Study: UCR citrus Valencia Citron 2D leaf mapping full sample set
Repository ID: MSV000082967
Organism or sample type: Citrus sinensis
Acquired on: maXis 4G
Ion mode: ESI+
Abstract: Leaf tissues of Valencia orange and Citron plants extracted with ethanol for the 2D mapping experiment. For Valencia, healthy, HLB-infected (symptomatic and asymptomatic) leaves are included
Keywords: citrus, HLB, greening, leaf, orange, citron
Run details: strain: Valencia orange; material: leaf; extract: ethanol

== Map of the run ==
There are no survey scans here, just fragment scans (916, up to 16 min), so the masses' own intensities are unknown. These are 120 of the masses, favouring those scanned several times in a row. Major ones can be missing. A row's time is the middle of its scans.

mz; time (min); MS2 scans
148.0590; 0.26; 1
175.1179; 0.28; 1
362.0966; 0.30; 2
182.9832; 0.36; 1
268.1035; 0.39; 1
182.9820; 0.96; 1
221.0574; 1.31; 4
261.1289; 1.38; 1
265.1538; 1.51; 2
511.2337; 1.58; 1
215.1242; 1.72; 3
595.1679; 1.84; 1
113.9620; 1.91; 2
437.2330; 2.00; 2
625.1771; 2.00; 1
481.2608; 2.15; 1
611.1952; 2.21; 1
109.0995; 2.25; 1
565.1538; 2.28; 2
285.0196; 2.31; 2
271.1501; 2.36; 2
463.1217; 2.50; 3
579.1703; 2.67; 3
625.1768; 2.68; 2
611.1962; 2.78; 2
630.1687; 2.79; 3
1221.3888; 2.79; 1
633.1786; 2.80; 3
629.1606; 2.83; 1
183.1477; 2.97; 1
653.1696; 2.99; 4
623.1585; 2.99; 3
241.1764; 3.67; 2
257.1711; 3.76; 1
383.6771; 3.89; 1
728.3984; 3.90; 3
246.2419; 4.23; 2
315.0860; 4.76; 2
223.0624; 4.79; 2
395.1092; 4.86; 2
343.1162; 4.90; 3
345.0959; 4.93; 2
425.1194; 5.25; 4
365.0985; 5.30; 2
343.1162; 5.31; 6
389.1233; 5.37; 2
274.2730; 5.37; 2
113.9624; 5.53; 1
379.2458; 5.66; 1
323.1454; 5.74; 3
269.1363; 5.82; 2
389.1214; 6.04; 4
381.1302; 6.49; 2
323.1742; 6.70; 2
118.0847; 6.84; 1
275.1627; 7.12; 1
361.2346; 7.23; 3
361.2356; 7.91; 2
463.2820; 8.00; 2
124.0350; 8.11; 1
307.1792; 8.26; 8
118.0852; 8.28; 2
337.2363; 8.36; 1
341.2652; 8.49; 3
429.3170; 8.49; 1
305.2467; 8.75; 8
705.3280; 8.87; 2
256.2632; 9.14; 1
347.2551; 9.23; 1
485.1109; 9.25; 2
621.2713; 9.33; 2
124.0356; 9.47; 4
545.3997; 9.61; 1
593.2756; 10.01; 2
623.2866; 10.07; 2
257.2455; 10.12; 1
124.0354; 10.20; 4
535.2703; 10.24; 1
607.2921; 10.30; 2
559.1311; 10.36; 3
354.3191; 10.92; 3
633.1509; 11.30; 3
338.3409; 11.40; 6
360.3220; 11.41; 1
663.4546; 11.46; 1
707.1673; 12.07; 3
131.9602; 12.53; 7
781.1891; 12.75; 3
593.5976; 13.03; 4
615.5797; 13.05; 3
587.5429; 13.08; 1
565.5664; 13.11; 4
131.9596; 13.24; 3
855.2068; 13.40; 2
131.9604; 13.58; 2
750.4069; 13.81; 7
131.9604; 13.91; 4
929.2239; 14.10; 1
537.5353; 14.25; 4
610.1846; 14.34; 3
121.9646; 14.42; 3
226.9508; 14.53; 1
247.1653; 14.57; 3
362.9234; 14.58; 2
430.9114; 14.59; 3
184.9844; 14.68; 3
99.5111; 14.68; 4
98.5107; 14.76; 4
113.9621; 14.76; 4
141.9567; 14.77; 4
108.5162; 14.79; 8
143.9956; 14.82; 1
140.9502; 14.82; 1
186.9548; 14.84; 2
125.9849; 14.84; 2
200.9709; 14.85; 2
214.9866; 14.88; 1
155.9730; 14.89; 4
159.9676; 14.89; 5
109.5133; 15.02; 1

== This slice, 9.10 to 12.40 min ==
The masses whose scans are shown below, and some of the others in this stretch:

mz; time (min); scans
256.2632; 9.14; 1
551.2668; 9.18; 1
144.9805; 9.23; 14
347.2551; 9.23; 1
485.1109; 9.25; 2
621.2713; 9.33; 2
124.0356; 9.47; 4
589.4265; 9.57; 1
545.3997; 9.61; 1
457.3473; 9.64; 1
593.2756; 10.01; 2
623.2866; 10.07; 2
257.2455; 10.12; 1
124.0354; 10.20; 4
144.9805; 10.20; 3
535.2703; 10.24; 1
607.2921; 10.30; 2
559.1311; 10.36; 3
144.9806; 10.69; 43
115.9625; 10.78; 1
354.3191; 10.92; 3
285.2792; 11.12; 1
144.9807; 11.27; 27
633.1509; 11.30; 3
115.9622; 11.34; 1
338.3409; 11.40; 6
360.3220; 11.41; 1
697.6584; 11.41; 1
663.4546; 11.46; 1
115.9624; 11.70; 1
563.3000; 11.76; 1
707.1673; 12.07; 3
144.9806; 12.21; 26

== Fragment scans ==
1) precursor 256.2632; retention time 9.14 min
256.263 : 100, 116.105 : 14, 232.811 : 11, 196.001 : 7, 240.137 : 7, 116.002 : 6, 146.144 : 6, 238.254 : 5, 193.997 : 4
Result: Tentative composition C16H34NO+.

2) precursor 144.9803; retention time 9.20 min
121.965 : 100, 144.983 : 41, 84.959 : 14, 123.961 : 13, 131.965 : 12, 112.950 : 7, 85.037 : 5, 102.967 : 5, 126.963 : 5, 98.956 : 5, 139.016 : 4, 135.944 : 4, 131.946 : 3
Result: Reads as inorganic or metal-containing ion. Confidence 0.80.

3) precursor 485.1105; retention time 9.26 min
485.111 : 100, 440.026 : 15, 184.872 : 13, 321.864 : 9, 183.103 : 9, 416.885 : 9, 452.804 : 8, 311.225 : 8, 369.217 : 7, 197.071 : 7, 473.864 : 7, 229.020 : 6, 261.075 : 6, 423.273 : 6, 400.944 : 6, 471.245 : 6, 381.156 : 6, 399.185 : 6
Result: Tentative composition C23H21F3N2NaO3S+. Another ion of the same compound would help confirm this.

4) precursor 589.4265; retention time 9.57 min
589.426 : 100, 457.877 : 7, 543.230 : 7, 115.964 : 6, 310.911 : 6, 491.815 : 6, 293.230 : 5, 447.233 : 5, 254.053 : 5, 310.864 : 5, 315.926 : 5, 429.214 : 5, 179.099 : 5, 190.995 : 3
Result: Tentative composition C30H62NaO9+. Another ion of the same compound would help confirm this.

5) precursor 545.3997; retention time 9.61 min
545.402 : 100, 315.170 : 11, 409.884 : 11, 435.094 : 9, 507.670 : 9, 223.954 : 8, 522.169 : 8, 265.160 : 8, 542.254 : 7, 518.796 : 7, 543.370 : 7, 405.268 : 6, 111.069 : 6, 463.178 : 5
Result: Tentative composition C28H58NaO8+. Another ion of the same compound would help confirm this.

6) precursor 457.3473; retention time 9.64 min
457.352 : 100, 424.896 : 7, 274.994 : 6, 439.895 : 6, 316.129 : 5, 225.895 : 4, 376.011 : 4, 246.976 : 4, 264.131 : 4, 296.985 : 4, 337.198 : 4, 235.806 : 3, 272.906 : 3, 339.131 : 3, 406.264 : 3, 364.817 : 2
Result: Tentative composition C24H50NaO6+. Another ion of the same compound would help confirm this.

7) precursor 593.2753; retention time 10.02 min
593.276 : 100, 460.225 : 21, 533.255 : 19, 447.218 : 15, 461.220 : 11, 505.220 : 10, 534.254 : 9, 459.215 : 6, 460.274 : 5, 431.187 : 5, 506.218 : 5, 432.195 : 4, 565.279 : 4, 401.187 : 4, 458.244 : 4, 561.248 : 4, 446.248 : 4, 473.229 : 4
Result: Tentative composition C35H37N4O5+. Confidence 0.75.
Peaks: 432.195 C30H26NO2+; 446.248 C32H32NO+; 447.218 C29H27N4O+; 460.274 C32H34N3+; 505.220 C31H29N4O3+ loss of C4H8O2; 533.255 C33H33N4O3+ loss of C2H4O2; 561.248 C34H33N4O4+ loss of CH4O; 565.279 C34H37N4O4+ loss of CO; 593.276 C35H37N4O5+ (precursor)

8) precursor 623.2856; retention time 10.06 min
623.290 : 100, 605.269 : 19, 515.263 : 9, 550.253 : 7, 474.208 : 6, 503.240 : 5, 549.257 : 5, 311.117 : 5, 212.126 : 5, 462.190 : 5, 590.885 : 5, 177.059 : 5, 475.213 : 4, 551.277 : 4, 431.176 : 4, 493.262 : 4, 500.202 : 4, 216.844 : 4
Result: Tentative composition C36H39N4O6+. Confidence 0.53. Likely class: Tetrapyrroles and derivatives.
Structure candidates for C36H38N4O6 [M+H]+, most likely first: COC(=O)CCC1=C(C)C2=NC1=CC1=NC(=CC3=NC(=Cc4[nH]c(c(=C(C)O)c4C)=C2)C(C(C)=O)=C3C)C(C)=C1CCC(=O)OC 14%; other 86%
Peaks: 311.117 C21H15N2O+; 462.190 C27H28NO6+; 493.262 C31H33N4O2+; 500.202 C30H30NO6+; 550.253 C35H36NO5+ loss of CH3N3O; 623.290 C36H39N4O6+ (precursor)

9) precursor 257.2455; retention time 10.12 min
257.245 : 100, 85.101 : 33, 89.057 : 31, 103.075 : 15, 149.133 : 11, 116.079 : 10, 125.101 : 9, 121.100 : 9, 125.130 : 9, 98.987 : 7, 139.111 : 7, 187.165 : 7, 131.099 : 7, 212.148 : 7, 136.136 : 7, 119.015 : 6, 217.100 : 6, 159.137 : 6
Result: Tentative composition C16H33O2+.

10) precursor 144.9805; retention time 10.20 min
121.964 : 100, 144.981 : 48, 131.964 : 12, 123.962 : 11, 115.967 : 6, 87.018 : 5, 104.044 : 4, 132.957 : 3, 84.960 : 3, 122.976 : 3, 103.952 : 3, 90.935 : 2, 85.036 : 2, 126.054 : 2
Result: Reads as inorganic or metal-containing ion. Confidence 0.80.

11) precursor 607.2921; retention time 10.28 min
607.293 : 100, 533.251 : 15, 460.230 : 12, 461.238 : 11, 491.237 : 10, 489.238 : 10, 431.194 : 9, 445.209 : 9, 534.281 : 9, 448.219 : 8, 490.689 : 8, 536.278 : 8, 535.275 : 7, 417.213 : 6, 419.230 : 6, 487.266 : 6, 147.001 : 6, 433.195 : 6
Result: Tentative composition C36H39N4O5+. A better scan would help confirm this. Confidence 0.76.
Structure candidates for C36H38N4O5 [M+H]+, most likely first: C=CC1=C(C)C2=NC1=CC1=NC(=CC3=NC(=Cc4[nH]c(c(=C(C)O)c4C)=C2)C(C)=C3CCC(=O)OC)C(CCC(=O)OC)=C1C 15%; C=CC1=C(C)C2=NC1=Cc1[nH]c(c(=C(C)O)c1C)=CC1=NC(=CC3=NC(=C2)C(C)=C3CCC(=O)OC)C(CCC(=O)OC)=C1C 13%; C=Cc1c(C)c2cc3[nH]c(c(C)c3C=C)c(=O)c3nc(cc4[nH]c(cc1[nH]2)c(C)c4CCC(=O)OC)C(CCC(=O)OC)=C3C 8%; C=Cc1c(C)c2cc3nc(cc4[nH]c(cc5nc(cc1[nH]2)C1(C)OC51C=C)c(C)c4CCC(=O)OC)C(CCC(=O)OC)=C3C 7%; C=CC1=C(C)C2=NC1=CC1=C(O)C(C)(C=C)C(=CC3=NC(=CC4=NC(=C2)C(C)=C4CCC(=O)OC)C(CCC(=O)OC)=C3C)N1 4%; other 53%
Peaks: 431.194 C26H27N2O4+; 433.195 C34H25+; 445.209 C27H29N2O4+; 448.219 C26H30N3O4+; 533.251 C33H33N4O3+ loss of C3H6O2; 536.278 C35H38NO4+ loss of CHN3O; 607.293 C36H39N4O5+ (precursor)

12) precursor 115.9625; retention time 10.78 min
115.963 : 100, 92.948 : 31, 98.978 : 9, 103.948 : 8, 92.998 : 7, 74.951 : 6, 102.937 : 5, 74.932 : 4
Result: Reads as inorganic or metal-containing ion. A better scan would help confirm this. Confidence 0.59.

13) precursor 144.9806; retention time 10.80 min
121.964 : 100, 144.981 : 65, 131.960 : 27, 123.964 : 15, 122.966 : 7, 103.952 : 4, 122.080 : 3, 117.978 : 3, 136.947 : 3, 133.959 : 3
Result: Reads as inorganic or metal-containing ion. Confidence 0.80.

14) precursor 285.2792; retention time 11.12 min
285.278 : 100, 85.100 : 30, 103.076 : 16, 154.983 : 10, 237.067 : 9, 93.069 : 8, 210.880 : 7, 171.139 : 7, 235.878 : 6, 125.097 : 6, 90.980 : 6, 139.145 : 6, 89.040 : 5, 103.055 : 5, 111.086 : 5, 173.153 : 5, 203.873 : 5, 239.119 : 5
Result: Tentative composition C18H37O2+.

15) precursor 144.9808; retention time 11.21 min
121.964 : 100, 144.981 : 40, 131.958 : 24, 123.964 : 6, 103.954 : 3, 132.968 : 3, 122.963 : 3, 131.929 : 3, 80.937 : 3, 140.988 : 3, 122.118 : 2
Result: Reads as inorganic or metal-containing ion. Confidence 0.80.

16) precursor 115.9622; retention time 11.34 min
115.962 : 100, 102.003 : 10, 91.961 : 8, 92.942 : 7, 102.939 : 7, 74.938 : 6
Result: Reads as inorganic or metal-containing ion. A better scan would help confirm this. Confidence 0.70.

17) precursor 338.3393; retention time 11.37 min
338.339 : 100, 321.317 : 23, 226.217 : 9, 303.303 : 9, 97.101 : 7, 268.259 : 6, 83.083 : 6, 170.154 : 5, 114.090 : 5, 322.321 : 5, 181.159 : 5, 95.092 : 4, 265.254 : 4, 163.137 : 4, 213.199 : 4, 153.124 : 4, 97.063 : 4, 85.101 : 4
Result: Ion C22H44NO+, likely [M+H]+ of C22H43NO; structure open. Confidence 0.88.
Peaks: 85.101 C6H13+; 97.101 C7H13+; 114.090 C6H12NO+; 170.154 C10H20NO+; 181.159 C12H21O+; 226.217 C14H28NO+; 303.303 C22H39+ loss of H2O + NH3; 321.317 C22H41O+ loss of NH3; 338.339 C22H44NO+ (precursor)

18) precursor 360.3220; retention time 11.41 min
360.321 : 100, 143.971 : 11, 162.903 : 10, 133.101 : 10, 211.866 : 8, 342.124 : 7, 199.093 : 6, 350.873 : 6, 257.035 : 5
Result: Comes out with scan 17, and together they fit one molecule, C22H43NO, as [M+H]+ there and [M+Na]+ here. So this ion is probably C22H43NNaO+.

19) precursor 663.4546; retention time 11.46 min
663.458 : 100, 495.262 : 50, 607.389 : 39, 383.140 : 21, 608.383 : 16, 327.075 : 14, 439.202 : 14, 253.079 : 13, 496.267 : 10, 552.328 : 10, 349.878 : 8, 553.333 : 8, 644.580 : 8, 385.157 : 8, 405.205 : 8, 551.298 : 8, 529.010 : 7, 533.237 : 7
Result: Ion C42H64O4P+, likely [M+H]+ of C42H63O4P; structure open.

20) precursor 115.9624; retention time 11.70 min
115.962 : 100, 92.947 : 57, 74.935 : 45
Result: Reads as inorganic or metal-containing ion. A better scan would help confirm this. Confidence 0.76.

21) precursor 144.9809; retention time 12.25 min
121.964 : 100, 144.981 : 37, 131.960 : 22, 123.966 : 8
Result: Reads as inorganic or metal-containing ion. A better scan would help confirm this. Confidence 0.78.

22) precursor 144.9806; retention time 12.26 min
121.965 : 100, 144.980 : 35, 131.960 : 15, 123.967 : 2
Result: Reads as inorganic or metal-containing ion. A better scan would help confirm this. Confidence 0.74.

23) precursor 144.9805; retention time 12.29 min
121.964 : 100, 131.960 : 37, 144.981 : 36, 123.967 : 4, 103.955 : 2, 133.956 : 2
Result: Reads as inorganic or metal-containing ion. Confidence 0.80.

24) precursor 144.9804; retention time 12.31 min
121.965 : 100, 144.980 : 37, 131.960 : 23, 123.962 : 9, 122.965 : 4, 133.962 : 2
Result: Reads as inorganic or metal-containing ion. Confidence 0.80.

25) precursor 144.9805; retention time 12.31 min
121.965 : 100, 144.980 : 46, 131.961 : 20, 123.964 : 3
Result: Reads as inorganic or metal-containing ion. A better scan would help confirm this. Confidence 0.76.

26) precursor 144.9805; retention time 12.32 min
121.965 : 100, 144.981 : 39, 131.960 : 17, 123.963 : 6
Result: Reads as inorganic or metal-containing ion. A better scan would help confirm this. Confidence 0.76.

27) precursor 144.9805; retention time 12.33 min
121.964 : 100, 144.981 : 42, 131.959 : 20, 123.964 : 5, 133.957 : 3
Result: Reads as inorganic or metal-containing ion. Confidence 0.80.

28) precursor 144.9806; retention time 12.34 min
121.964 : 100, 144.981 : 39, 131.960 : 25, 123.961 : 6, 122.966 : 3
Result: Reads as inorganic or metal-containing ion. A better scan would help confirm this. Confidence 0.76.

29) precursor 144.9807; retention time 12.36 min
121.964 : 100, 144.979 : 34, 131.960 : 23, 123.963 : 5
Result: Reads as inorganic or metal-containing ion. A better scan would help confirm this. Confidence 0.76.

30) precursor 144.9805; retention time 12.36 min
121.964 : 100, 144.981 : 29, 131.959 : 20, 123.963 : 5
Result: Reads as inorganic or metal-containing ion. A better scan would help confirm this. Confidence 0.75.

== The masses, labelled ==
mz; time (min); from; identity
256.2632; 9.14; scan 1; tentatively C16H34NO+
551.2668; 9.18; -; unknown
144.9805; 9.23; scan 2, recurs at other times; probably an inorganic or metal-containing ion (perhaps background, or a peak's tail)
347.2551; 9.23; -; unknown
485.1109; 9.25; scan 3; tentatively C23H21F3N2NaO3S+
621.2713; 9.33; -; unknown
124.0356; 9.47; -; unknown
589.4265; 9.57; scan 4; tentatively C30H62NaO9+
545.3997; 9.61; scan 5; tentatively C28H58NaO8+
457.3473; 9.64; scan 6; tentatively C24H50NaO6+
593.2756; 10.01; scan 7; tentatively C35H37N4O5+
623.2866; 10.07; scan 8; tentatively C36H39N4O6+
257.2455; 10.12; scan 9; tentatively C16H33O2+
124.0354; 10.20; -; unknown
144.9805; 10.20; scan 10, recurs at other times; probably an inorganic or metal-containing ion (perhaps background, or a peak's tail)
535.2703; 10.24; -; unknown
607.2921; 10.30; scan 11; tentatively C36H39N4O5+
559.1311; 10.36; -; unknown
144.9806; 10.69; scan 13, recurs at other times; probably an inorganic or metal-containing ion (perhaps background, or a peak's tail)
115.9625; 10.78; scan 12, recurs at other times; probably an inorganic or metal-containing ion (perhaps background, or a peak's tail)
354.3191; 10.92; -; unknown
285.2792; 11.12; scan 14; tentatively C18H37O2+
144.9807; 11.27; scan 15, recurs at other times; probably an inorganic or metal-containing ion (perhaps background, or a peak's tail)
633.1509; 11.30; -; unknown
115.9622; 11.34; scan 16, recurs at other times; probably an inorganic or metal-containing ion (perhaps background, or a peak's tail)
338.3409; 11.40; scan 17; probably C22H43NO [M+H]+
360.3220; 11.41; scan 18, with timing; probably [M+Na]+ of the molecule that gives 338.3409 (C22H43NO)
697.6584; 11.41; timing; probably [2M+Na]+ of the molecule that gives 338.3409 (C22H43NO)
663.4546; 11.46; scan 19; probably C42H63O4P [M+H]+
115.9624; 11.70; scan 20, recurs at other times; probably an inorganic or metal-containing ion (perhaps background, or a peak's tail)
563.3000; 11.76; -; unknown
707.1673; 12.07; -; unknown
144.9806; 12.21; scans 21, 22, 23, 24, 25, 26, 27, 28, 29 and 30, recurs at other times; probably an inorganic or metal-containing ion (perhaps background, or a peak's tail)

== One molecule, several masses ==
- At 11.40 min, 3 masses probably come from one molecule, C22H43NO: 338.3409 [M+H]+, 360.3220 [M+Na]+ and 697.6584 [2M+Na]+.